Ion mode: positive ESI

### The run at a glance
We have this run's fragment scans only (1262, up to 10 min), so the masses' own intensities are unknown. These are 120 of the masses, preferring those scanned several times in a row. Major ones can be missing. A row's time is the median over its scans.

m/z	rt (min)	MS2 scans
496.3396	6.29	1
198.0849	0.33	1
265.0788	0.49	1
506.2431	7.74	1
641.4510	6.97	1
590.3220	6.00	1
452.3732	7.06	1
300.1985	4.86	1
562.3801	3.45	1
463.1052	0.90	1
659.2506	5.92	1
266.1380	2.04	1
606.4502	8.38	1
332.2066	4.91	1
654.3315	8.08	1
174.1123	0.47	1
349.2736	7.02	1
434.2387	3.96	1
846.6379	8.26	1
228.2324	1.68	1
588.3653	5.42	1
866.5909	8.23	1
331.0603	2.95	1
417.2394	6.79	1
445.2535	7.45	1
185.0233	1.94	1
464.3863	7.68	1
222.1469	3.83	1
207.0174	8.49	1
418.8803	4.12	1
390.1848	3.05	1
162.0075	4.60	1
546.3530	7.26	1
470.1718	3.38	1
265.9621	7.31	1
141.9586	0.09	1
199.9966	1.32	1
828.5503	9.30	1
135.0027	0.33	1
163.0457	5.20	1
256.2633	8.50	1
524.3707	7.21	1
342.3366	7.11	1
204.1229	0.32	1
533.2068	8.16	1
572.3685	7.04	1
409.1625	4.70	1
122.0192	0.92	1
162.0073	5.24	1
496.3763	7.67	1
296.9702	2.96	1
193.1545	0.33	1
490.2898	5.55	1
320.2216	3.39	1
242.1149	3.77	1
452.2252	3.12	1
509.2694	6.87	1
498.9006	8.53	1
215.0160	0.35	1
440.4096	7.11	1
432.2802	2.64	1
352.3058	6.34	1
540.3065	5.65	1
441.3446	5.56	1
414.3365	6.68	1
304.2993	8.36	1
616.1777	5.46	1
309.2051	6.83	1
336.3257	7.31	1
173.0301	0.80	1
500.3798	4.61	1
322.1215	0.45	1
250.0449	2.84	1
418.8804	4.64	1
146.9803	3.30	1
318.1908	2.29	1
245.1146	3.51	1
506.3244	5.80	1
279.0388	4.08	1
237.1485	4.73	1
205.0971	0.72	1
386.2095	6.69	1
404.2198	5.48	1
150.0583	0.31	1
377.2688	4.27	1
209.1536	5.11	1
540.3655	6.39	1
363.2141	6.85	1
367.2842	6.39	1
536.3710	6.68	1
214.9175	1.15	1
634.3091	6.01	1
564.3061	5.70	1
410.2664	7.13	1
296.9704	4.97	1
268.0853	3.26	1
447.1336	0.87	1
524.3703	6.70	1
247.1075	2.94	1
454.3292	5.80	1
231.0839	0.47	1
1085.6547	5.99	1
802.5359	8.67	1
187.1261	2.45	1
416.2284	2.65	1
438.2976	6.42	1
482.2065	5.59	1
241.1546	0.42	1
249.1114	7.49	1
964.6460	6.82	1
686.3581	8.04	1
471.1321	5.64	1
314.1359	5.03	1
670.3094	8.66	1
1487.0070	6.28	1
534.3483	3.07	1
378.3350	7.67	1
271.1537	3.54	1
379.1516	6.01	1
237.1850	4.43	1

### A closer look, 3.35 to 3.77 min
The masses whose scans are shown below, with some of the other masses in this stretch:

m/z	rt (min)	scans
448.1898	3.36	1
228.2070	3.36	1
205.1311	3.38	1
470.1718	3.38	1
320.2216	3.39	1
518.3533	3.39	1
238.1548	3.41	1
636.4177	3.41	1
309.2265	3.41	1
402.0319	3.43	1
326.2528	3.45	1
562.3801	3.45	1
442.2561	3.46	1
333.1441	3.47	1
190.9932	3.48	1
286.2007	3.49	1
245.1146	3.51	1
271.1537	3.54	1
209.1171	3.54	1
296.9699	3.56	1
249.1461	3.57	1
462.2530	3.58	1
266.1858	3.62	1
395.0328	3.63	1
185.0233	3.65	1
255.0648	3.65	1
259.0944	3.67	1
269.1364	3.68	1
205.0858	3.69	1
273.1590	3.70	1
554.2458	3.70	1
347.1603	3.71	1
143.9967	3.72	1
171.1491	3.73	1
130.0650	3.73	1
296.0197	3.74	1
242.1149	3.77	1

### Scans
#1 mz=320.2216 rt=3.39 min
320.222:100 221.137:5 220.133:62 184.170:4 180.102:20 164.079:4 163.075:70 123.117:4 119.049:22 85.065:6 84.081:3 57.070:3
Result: Ion C19H30NO3+, likely [M+H]+ of C19H29NO3; structure open. Confidence 0.99. Class: Benzene and substituted derivatives.
Possible structures for C19H29NO3 [M+H]+ (probability):
  Cc1ccc(C(=O)OCCN2C(C)(C)CC(O)CC2(C)C)cc1 (in silico), p=0.15
  none of these, p=0.85
Peak formulas, by exact mass:
  320.222 = precursor
  220.133 = C13H18NO2+
  184.170 = C11H22NO+
  180.102 = C10H14NO2+
  163.075 = C10H11O2+
  123.117 = C9H15+
  119.049 = C8H7O+
  85.065 = C5H9O+

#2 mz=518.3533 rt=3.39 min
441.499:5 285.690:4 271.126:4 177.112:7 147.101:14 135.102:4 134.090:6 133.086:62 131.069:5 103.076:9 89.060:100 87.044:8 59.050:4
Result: Ion C23H52NO11+, likely [M+NH4]+ of C23H48O11; structure open. Confidence 0.97.
Peak formulas, by exact mass:
  177.112 = C8H17O4+
  147.101 = C7H15O3+
  133.086 = C6H13O3+
  131.069 = C6H11O3+
  103.076 = C5H11O2+
  89.060 = C4H9O2+
  87.044 = C4H7O2+

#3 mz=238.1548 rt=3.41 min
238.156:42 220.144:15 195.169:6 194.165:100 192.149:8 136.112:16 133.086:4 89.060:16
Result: Ion C12H20N3O2+, likely [M+H]+ of C12H19N3O2; structure open. Confidence 0.88.
Peak formulas, by exact mass:
  238.156 = precursor
  220.144 = C12H18N3O+ loss of H2O
  194.165 = C11H20N3+ loss of CO2
  192.149 = C11H18N3+ loss of CH2O2
  136.112 = C9H14N+

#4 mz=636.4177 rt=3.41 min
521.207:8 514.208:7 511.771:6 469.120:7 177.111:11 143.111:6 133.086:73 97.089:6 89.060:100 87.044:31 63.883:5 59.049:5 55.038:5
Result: Ion C28H62NO14+, likely [M+NH4]+ of C28H58O14; structure open. Confidence 0.91. Class: Organooxygen compounds.
Possible structures for C28H58O14 [M+NH4]+ (probability):
  CCOCCOCCOCCOCCOCCOCCOCCOCCOCCOCCOCCOCCOCCO, p=0.19
  OCCOCCOCCOCCOCCOCCOCCCCOCCOCCOCCOCCOCCOCCO (in silico), p=0.13
  none of these, p=0.68
Peak formulas, by exact mass:
  133.086 = C6H13O3+
  89.060 = C4H9O2+
  87.044 = C4H7O2+
  59.049 = C3H7O+

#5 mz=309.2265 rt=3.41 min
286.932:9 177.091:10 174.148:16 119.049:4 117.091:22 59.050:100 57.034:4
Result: Ion C15H33O6+, likely [M+H]+ of C15H32O6; structure open. Confidence 0.96.
Possible structures for C15H32O6 [M+H]+ (probability):
  PPG (5), CC(O)COC(C)COC(C)COC(C)COC(C)CO, p=0.28
  CC(O)COCC(C)OC(C)COCC(C)OC(C)CO, p=0.08
  CC(O)COC(C)COCC(C)OCC(C)OCC(C)O, p=0.04
  OCCCOCCCOCCCOCCCOCCCO, p=0.03
  none of these, p=0.57
Peak formulas, by exact mass:
  119.049 = C8H7O+
  117.091 = C6H13O2+
  59.050 = C3H7O+
  57.034 = C3H5O+

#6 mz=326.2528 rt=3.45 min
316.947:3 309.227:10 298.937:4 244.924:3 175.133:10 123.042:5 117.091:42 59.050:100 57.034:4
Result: Comes out with scan 5, and together they fit one molecule, C15H32O6, as [M+H]+ there and [M+NH4]+ here. [M+NH4]+ of C15H32O6, probably PPG (5), CC(O)COC(C)COC(C)COC(C)COC(C)CO. Confidence 0.71. Class: Organooxygen compounds.
Possible structures for C15H32O6 [M+NH4]+ (probability):
  PPG (5), CC(O)COC(C)COC(C)COC(C)COC(C)CO, p=0.71
  OCCCOCCCOCCCOCCCOCCCO, p=0.09
  CC(O)COCC(C)OC(C)COCC(C)OC(C)CO, p=0.03
  none of these, p=0.17
Peak formulas, by exact mass:
  309.227 = C15H33O6+ loss of NH3
  175.133 = C9H19O3+
  117.091 = C6H13O2+
  59.050 = C3H7O+
  57.034 = C3H5O+

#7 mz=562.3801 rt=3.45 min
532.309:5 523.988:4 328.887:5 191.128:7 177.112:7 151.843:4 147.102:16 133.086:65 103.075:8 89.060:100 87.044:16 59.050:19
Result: Ion C25H56NO12+, likely [M+NH4]+ of C25H52O12; structure open. Confidence 0.99. Class: Organooxygen compounds.
Possible structures for C25H52O12 [M+NH4]+ (probability):
  CC(C)OCCOCCOCCOCCOCCOCCOCCOCCOCCOCCOCCO, p=0.06
  CCOCCOCCOCCOCCOCCOCCOCCOCCOCCOCCOCCOC, p=0.05
  CC(COCCOCCOCCOCCOCCO)OCC(C)OCC(C)OCCOCCOCCO (in silico), p=0.04
  none of these, p=0.85
Peak formulas, by exact mass:
  191.128 = C9H19O4+
  177.112 = C8H17O4+
  147.102 = C7H15O3+
  133.086 = C6H13O3+
  103.075 = C5H11O2+
  89.060 = C4H9O2+
  87.044 = C4H7O2+
  59.050 = C3H7O+

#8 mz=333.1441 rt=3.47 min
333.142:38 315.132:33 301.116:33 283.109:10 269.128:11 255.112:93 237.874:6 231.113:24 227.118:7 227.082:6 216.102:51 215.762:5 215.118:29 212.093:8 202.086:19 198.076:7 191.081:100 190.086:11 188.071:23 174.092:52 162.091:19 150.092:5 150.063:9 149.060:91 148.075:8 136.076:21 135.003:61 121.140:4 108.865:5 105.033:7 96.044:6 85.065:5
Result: Ion C17H21N2O5+, likely [M+H]+ of C17H20N2O5; structure open. Confidence 0.89.
Peak formulas, by exact mass:
  333.142 = precursor
  283.109 = C16H15N2O3+
  269.128 = C16H17N2O2+ loss of CH2O2 + H2O
  255.112 = C15H15N2O2+ loss of C2H6O3
  231.113 = C13H15N2O2+
  227.118 = C14H15N2O+
  227.082 = C13H11N2O2+
  216.102 = C13H14NO2+
  215.118 = C13H15N2O+
  202.086 = C12H12NO2+
  198.076 = C9H12NO4+
  191.081 = C10H11N2O2+
  190.086 = C11H12NO2+
  188.071 = C11H10NO2+
  174.092 = C11H12NO+
  162.091 = C10H12NO+
  150.092 = C9H12NO+
  149.060 = C9H9O2+
  148.075 = C9H10NO+
  136.076 = C8H10NO+
  135.003 = C2H3N2O5+
  105.033 = C7H5O+
  96.044 = C5H6NO+
  85.065 = C5H9O+

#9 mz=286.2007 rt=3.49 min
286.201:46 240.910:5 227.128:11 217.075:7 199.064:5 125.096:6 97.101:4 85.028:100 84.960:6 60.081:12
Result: acylcarnitine; CAR 8:1; C15H27NO4; [M+H]+.
Peak formulas, by exact mass:
  286.201 = precursor
  227.128 = C12H19O4+ loss of C3H9N
  125.096 = C8H13O+
  97.101 = C7H13+
  85.028 = C4H5O2+
  60.081 = C3H10N+

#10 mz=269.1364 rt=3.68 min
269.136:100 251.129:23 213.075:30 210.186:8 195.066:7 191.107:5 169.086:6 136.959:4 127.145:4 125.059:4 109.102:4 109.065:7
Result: Ion formula probably C12H22NaO5+. Another ion of the same compound would help confirm this.

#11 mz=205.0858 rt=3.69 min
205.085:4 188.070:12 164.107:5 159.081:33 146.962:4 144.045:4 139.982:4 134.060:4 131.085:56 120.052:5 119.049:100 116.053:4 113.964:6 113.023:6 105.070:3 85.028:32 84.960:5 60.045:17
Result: Composition C12H13O3+; not identified further. Confidence 1.00.
Possible structures for C12H12O3 [M+H]+ (probability):
  5-(4-methylbenzoyl)oxolan-2-one, Cc1ccc(C(=O)C2CCC(=O)O2)cc1, p=0.21
  none of these, p=0.79
Peak formulas, by exact mass:
  205.085 = precursor
  159.081 = C11H11O+ loss of CH2O2
  131.085 = C10H11+ loss of C2H2O3
  119.049 = C8H7O+ loss of C4H6O2
  113.023 = C5H5O3+ loss of C7H8
  85.028 = C4H5O2+

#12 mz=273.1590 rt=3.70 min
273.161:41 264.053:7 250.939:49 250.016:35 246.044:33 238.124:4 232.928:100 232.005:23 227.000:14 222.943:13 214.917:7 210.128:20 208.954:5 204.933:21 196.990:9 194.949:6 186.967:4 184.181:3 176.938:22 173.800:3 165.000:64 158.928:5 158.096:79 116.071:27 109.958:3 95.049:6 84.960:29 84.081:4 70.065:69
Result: By mass alone: 158.096 C11H12N+, 116.071 C5H10NO2+, 95.049 C6H7O+, 70.065 C4H8N+. Possible markers: 70.065 (proline immonium). No formula scored well. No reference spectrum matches.

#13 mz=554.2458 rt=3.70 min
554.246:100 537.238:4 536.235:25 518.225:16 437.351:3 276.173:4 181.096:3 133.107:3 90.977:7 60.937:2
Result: Formula only (level 4): C26H32FN9O2S, [M+H]+.
Peak formulas, by exact mass:
  554.246 = precursor
  536.235 = C26H31FN9OS+ loss of H2O
  518.225 = C26H29FN9S+ loss of 2 H2O
  276.173 = C12H26N3O2S+

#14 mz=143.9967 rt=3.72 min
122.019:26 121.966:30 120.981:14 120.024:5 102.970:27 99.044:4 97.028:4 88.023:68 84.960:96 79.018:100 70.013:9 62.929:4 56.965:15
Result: Reads as inorganic or metal-containing ion. A better scan would help confirm this. Confidence 0.78.

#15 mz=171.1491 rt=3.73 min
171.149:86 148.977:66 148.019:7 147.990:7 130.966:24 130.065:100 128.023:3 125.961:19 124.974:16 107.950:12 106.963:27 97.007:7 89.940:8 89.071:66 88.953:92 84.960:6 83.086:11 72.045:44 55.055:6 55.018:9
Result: Ion C9H19N2O+, likely [M+H]+ of C9H18N2O; structure open. Much of the strong signal is not assigned to this ion.

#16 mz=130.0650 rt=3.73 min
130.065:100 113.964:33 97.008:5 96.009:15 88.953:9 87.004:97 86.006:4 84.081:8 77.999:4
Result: Ion formula probably C9H8N+. May be an in-source fragment. Much of the strong signal is not assigned to this ion.

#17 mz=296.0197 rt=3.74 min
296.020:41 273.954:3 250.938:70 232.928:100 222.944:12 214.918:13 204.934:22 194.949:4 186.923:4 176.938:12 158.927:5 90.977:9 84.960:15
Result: Reads as inorganic or metal-containing ion. Confidence 0.80.

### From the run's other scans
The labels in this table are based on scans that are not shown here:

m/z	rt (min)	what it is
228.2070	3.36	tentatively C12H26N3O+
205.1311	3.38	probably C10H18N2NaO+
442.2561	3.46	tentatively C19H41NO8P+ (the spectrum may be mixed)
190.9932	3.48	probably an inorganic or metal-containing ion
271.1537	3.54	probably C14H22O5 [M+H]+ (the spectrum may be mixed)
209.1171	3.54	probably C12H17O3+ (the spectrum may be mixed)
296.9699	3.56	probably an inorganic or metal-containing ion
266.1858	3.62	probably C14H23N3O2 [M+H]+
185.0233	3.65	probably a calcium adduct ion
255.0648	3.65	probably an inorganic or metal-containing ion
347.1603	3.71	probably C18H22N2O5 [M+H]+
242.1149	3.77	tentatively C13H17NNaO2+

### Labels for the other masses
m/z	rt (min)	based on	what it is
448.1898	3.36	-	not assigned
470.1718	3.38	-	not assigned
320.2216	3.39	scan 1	probably C19H29NO3 [M+H]+
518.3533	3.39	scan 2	probably C23H48O11 [M+NH4]+
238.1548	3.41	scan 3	probably C12H19N3O2 [M+H]+
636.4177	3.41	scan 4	probably C28H58O14 [M+NH4]+
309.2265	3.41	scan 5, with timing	probably [M+H]+ of the molecule that gives 326.2528 (likely PPG (5)), usually a lab contaminant
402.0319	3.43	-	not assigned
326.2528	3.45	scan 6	likely PPG (5), C15H32O6 [M+NH4]+, usually a lab contaminant
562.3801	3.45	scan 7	probably C25H52O12 [M+NH4]+
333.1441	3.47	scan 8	probably C17H20N2O5 [M+H]+
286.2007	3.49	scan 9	CAR 8:1, C15H27NO4 [M+H]+
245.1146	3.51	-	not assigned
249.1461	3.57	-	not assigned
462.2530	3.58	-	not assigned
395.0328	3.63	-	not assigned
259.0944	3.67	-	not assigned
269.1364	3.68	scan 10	tentatively C12H22NaO5+
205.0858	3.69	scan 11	C12H13O3+
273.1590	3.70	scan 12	not assigned
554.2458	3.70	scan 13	probably C26H32FN9O2S [M+H]+
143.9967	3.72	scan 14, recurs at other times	probably an inorganic or metal-containing ion (perhaps background, or a peak's tail)
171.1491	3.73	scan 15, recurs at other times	probably C9H18N2O [M+H]+ (the spectrum may be mixed) (perhaps background, or a peak's tail)
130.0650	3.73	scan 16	tentatively C9H8N+ (the spectrum may be mixed)
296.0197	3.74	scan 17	probably an inorganic or metal-containing ion

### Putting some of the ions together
- At 3.45 min, 2 masses probably come from one molecule, likely PPG (5) (C15H32O6), usually a lab contaminant: 326.2528 [M+NH4]+ and 309.2265 [M+H]+.